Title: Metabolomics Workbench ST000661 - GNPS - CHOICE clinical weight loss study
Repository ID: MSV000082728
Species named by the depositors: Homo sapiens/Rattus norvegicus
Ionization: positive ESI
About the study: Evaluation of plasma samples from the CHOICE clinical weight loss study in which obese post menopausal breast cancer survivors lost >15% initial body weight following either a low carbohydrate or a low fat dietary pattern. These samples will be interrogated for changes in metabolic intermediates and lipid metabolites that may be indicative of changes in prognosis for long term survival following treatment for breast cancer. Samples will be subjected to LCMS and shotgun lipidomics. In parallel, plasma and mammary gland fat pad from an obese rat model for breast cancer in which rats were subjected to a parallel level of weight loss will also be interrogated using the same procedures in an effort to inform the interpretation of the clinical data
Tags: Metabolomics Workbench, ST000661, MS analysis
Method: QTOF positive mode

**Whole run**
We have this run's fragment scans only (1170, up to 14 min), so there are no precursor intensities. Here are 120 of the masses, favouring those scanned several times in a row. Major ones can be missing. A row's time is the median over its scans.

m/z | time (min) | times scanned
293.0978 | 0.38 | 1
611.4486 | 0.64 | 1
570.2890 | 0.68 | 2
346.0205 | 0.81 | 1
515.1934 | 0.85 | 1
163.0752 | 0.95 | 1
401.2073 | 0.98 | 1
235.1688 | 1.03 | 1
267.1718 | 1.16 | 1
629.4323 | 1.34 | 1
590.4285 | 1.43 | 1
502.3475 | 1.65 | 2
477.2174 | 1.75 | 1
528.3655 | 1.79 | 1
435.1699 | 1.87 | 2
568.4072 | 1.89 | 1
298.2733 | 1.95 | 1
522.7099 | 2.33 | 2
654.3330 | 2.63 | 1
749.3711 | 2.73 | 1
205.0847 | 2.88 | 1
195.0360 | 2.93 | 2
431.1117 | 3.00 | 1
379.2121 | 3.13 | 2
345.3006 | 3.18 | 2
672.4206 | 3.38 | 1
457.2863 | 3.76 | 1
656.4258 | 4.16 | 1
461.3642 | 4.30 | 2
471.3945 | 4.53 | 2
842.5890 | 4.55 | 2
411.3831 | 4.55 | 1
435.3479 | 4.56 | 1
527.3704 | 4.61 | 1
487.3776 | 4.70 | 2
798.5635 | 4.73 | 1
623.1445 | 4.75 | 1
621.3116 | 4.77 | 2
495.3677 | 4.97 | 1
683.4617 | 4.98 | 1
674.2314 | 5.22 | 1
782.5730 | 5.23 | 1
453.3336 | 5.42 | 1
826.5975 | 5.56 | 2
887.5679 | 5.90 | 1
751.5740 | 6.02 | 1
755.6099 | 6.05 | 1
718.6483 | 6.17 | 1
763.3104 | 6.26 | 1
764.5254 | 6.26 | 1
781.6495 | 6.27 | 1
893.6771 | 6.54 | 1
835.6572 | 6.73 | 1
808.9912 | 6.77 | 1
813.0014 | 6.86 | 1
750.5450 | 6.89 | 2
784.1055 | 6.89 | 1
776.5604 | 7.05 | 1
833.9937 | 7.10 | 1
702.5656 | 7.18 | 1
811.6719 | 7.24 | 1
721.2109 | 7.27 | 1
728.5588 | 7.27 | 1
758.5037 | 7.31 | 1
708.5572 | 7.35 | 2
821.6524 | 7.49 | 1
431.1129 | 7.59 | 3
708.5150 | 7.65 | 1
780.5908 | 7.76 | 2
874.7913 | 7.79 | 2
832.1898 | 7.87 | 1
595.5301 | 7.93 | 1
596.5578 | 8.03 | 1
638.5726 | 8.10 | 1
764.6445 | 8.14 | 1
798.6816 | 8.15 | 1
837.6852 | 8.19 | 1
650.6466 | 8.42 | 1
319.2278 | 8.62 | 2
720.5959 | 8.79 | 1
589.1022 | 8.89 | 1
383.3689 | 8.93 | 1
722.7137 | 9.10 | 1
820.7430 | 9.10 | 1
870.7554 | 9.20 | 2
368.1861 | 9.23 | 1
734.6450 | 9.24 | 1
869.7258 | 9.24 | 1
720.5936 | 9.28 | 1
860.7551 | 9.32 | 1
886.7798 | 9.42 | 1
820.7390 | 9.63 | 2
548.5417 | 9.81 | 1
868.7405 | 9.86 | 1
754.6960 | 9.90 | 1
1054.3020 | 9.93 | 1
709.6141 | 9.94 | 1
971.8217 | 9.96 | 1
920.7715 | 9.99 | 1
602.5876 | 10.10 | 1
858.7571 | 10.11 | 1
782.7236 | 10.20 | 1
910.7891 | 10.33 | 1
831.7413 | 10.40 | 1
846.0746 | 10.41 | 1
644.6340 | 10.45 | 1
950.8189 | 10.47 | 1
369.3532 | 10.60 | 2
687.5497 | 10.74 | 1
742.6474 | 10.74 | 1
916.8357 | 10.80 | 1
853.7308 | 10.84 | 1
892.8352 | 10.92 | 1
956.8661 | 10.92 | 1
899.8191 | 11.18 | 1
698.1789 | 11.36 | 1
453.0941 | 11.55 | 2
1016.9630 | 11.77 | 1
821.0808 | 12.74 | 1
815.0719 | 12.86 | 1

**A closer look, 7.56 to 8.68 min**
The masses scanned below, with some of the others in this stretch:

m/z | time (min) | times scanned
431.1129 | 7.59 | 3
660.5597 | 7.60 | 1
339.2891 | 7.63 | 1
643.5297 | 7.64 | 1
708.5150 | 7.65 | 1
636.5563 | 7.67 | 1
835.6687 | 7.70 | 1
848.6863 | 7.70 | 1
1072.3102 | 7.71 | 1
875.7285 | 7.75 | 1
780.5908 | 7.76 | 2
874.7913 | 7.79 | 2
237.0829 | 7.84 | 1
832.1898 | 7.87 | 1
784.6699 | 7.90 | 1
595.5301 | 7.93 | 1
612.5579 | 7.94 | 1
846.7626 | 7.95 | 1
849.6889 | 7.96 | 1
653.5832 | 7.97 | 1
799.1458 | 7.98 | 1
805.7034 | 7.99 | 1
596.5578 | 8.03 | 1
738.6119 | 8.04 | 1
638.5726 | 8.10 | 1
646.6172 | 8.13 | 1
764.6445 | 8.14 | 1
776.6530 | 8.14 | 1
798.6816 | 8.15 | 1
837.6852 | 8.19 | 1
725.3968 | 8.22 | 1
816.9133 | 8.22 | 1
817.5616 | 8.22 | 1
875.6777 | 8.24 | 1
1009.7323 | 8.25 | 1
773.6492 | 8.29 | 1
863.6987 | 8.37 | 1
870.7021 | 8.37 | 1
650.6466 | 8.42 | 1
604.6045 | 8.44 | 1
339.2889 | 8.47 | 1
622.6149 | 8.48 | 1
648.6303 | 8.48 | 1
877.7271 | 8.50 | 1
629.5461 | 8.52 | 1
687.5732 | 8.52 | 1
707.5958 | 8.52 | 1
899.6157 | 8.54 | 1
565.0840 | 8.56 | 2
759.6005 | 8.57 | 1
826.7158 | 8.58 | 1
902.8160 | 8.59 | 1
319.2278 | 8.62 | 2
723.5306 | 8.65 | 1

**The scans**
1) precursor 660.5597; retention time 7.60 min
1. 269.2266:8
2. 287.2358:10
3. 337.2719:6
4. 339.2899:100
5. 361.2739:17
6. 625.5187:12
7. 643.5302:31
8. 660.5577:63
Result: The fragments point to diacylglycerol: DG 18:1_20:4, C41H70O5, [M+NH4]+. Chain lengths come from the fragments; sn-positions and double-bond positions are open.
Peak formulas, by exact mass: 269.2266 C20H29+ | 287.2358 C20H31O+ | 337.2719 C21H37O3+ | 339.2899 C21H39O3+ | 361.2739 C23H37O3+ | 625.5187 C41H69O4+ | 643.5302 C41H71O5+ | 660.5577 precursor

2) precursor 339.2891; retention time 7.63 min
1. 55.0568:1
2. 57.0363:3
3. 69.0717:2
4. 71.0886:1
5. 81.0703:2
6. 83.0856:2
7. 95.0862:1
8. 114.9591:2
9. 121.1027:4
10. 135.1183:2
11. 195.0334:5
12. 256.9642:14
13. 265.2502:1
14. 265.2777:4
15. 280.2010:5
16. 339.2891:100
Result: Tentative composition C21H39O3+. Possibly formed in the source.

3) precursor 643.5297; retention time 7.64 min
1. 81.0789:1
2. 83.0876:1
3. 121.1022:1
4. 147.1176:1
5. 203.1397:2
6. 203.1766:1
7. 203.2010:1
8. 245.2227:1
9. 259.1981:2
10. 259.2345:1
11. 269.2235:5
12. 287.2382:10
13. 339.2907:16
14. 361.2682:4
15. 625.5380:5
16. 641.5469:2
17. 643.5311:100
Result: Elutes with scan 1, and together they fit one molecule, C41H70O5, as [M+NH4]+ there and [M+H]+ here. That would make the ion C41H71O5+.
Peak formulas, by exact mass: 121.1022 C9H13+ | 147.1176 C11H15+ | 203.2010 C12H27O2+ | 287.2382 C20H31O+ | 339.2907 C21H39O3+ | 643.5311 precursor

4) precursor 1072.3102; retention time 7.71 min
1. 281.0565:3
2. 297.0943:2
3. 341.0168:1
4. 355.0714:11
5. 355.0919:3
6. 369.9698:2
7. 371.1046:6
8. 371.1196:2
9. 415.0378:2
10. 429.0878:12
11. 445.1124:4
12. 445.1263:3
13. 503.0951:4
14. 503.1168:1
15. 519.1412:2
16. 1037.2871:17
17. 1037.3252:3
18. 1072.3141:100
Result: Reads as siloxane background ion.

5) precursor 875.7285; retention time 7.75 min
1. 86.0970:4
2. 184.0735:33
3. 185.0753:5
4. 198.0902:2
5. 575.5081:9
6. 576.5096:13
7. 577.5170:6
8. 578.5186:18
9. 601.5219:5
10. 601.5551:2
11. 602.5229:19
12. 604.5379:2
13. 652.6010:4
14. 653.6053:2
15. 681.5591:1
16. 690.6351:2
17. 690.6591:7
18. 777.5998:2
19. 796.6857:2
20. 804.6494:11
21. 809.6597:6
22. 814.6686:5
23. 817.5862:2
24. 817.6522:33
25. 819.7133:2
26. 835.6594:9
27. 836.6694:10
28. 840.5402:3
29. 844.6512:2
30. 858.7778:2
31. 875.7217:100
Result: Tentative composition C49H100N2O8P+.
Peak formulas, by exact mass: 86.0970 C5H12N+ | 184.0735 C5H15NO4P+ | 576.5096 C33H71NO4P+ | 578.5186 C36H68NO4+ | 601.5551 C35H73N2O5+ | 681.5591 C36H78N2O7P+ | 796.6857 C44H95NO8P+ | 804.6494 C45H91NO8P+ | 809.6597 C47H90N2O6P+ | 814.6686 C47H93NO7P+ | 875.7217 precursor

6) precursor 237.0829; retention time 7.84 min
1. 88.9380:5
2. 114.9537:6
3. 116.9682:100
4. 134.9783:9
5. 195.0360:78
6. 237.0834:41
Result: Reads as inorganic or metal-containing ion.

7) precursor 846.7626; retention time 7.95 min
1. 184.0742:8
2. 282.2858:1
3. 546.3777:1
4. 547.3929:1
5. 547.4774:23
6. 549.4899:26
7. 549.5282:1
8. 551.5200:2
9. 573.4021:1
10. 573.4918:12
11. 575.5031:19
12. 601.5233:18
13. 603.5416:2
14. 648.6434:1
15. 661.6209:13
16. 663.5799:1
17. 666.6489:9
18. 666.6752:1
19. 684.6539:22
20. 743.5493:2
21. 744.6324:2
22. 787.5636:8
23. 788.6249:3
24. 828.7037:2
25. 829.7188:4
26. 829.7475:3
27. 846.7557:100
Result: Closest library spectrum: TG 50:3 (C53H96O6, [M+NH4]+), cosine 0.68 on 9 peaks; too weak to name it.

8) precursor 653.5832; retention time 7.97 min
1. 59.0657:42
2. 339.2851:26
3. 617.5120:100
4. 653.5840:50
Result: Tentative composition C42H78NaO3+. This ion alone may not settle the call.

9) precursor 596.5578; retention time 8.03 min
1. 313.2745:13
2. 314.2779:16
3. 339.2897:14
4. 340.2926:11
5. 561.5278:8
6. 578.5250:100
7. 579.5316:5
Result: Ranked ion formulas (unconfirmed): C37H74NO4+ 0.42.

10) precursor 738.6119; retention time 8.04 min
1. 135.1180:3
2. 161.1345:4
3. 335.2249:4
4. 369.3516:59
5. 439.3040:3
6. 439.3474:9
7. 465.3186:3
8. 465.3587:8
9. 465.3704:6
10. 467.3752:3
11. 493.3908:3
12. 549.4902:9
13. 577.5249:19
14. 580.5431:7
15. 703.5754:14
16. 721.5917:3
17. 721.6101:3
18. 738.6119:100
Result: Precursor loses H2O + NH3 to 703.5754. Fragments with one fitting formula: 135.1180 C10H15+.

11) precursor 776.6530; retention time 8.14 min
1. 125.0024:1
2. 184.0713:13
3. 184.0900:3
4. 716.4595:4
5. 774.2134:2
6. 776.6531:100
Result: The ion is C44H91NO7P+.

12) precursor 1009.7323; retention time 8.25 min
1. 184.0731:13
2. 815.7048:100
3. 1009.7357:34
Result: Tentative composition C60H102N2O8P+. This scan alone may not settle the call.
Peak formulas, by exact mass: 184.0731 C5H15NO4P+ | 1009.7357 precursor

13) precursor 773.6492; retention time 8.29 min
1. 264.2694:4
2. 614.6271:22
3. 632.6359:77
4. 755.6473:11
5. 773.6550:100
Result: Tentatively the lipid PE-Cer 42:1;O2 (C44H89N2O6P, [M+H]+).
Peak formulas, by exact mass: 264.2694 C18H34N+ | 614.6271 C42H80NO+ | 632.6359 C42H82NO2+ | 755.6473 C44H88N2O5P+ | 773.6550 precursor

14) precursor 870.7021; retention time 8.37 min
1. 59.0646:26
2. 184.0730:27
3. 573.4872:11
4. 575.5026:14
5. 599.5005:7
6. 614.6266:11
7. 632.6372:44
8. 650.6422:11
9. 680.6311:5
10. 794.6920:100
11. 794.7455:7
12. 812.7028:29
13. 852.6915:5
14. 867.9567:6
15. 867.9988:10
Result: The ion is C50H97NO8P+.

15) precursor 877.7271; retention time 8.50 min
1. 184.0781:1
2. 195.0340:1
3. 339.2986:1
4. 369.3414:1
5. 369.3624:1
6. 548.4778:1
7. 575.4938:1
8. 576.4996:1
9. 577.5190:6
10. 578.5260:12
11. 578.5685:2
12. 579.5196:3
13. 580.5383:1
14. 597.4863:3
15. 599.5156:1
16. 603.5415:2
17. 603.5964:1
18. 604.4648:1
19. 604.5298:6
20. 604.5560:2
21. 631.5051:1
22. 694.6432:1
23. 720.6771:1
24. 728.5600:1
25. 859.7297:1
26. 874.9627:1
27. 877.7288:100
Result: Tentative composition C57H97O6+.
Peak formulas, by exact mass: 577.5190 C37H69O4+ | 579.5196 C40H67O2+ | 597.4863 C39H65O4+ | 599.5156 C43H67O+ | 631.5051 C43H67O3+ | 877.7288 precursor

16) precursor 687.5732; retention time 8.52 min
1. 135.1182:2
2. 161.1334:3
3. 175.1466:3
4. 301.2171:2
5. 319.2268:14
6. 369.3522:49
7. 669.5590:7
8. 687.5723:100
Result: Precursor loses H2O to 669.5590. Fragments with one fitting formula: 161.1334 C12H17+.

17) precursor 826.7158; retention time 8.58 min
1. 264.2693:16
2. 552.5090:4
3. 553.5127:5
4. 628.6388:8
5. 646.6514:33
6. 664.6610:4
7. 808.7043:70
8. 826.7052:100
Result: C49H96NO8+; most likely C49H95NO8 as [M+H]+. No structure assigned. Likely class: Sphingolipids.
Peak formulas, by exact mass: 264.2693 C18H34N+ | 628.6388 C43H82NO+ | 646.6514 C43H84NO2+ | 664.6610 C43H86NO3+ | 808.7043 C49H94NO7+ | 826.7052 precursor

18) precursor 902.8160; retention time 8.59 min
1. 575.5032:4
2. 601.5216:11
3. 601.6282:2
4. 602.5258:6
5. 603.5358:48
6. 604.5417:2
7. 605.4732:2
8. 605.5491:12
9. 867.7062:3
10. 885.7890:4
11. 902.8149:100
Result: Level 3: TG 54:3 | C57H104O6 | [M+NH4]+.
Peak formulas, by exact mass: 575.5032 C37H67O4+ | 601.5216 C39H69O4+ | 601.6282 C42H81O+ | 603.5358 C39H71O4+ | 605.5491 C39H73O4+ | 885.7890 C57H105O6+ | 902.8149 precursor

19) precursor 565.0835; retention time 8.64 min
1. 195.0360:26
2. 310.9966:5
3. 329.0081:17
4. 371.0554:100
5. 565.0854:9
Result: Ranked ion formulas (unconfirmed): C16H27N2O16P2+ 0.11.

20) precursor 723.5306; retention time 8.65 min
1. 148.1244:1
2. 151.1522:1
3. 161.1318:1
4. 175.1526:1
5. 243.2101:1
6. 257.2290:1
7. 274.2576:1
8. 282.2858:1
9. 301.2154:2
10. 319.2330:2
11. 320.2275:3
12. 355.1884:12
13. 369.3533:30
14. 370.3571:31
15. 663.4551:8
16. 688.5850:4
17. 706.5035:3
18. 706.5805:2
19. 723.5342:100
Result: Precursor loses NH3 to 706.5035. Ranked ion formulas (unconfirmed): C39H71N4O8+ 0.15.

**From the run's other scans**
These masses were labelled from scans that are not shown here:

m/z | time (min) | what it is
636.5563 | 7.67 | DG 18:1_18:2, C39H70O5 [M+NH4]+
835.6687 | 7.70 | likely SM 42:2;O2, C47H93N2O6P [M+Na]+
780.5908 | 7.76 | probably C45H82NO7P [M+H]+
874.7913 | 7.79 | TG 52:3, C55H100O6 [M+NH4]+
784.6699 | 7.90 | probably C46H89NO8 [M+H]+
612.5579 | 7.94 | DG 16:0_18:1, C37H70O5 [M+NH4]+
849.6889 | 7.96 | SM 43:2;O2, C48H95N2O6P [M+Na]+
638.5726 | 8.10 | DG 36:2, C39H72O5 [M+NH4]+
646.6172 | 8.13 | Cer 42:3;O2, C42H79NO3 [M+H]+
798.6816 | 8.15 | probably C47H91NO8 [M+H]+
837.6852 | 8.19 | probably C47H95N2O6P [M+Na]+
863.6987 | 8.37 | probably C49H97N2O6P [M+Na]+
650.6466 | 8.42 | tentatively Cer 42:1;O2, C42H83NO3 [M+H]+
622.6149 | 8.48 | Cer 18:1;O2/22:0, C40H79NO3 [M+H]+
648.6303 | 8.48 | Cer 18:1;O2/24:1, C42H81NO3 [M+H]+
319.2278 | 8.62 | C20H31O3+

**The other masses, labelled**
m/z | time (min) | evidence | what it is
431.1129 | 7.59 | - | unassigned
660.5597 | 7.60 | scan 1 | DG 18:1_20:4, C41H70O5 [M+NH4]+
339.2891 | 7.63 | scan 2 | tentatively C21H39O3+
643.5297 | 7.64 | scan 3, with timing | probably [M+H]+ of the molecule that gives 660.5597 (DG 18:1_20:4)
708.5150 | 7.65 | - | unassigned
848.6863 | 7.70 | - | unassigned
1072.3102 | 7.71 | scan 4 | probably a siloxane background ion
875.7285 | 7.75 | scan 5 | tentatively C49H100N2O8P+
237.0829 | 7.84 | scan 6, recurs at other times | probably an inorganic or metal-containing ion (perhaps background, or a peak's tail)
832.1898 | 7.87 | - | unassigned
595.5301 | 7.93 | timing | probably [M+H]+ of the molecule that gives 612.5579 (DG 16:0_18:1)
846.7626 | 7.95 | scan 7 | unassigned
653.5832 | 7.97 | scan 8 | tentatively C42H78NaO3+
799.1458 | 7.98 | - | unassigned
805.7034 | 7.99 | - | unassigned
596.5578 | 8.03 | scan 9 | unassigned
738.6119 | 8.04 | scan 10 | unassigned
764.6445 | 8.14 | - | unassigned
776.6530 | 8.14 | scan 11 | probably C44H91NO7P+
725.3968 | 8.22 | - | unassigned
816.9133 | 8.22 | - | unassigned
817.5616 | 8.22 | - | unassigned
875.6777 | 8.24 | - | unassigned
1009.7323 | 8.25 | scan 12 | tentatively C60H102N2O8P+
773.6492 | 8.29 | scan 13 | tentatively PE-Cer 42:1;O2, C44H89N2O6P [M+H]+
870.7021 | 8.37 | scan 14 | probably C50H97NO8P+
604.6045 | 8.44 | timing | probably [M+H-H2O]+ of the molecule that gives 622.6149 (Cer 18:1;O2/22:0)
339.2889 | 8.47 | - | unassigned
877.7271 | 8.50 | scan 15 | tentatively C57H97O6+
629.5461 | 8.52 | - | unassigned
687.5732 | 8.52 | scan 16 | unassigned
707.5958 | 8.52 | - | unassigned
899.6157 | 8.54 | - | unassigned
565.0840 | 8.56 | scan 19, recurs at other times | unassigned (perhaps background, or a peak's tail)
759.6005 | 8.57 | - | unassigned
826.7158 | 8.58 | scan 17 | probably C49H95NO8 [M+H]+
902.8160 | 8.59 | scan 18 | TG 54:3, C57H104O6 [M+NH4]+
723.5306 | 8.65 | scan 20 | unassigned

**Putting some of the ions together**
- At 7.60 min, 2 masses probably come from one molecule, DG 18:1_20:4 (C41H70O5): 660.5597 [M+NH4]+ and 643.5297 [M+H]+.
- At 7.94 min, 2 masses probably come from one molecule, DG 16:0_18:1 (C37H70O5): 612.5579 [M+NH4]+ and 595.5301 [M+H]+.
- At 8.48 min, 2 masses probably come from one molecule, Cer 18:1;O2/22:0 (C40H79NO3): 622.6149 [M+H]+ and 604.6045 [M+H-H2O]+.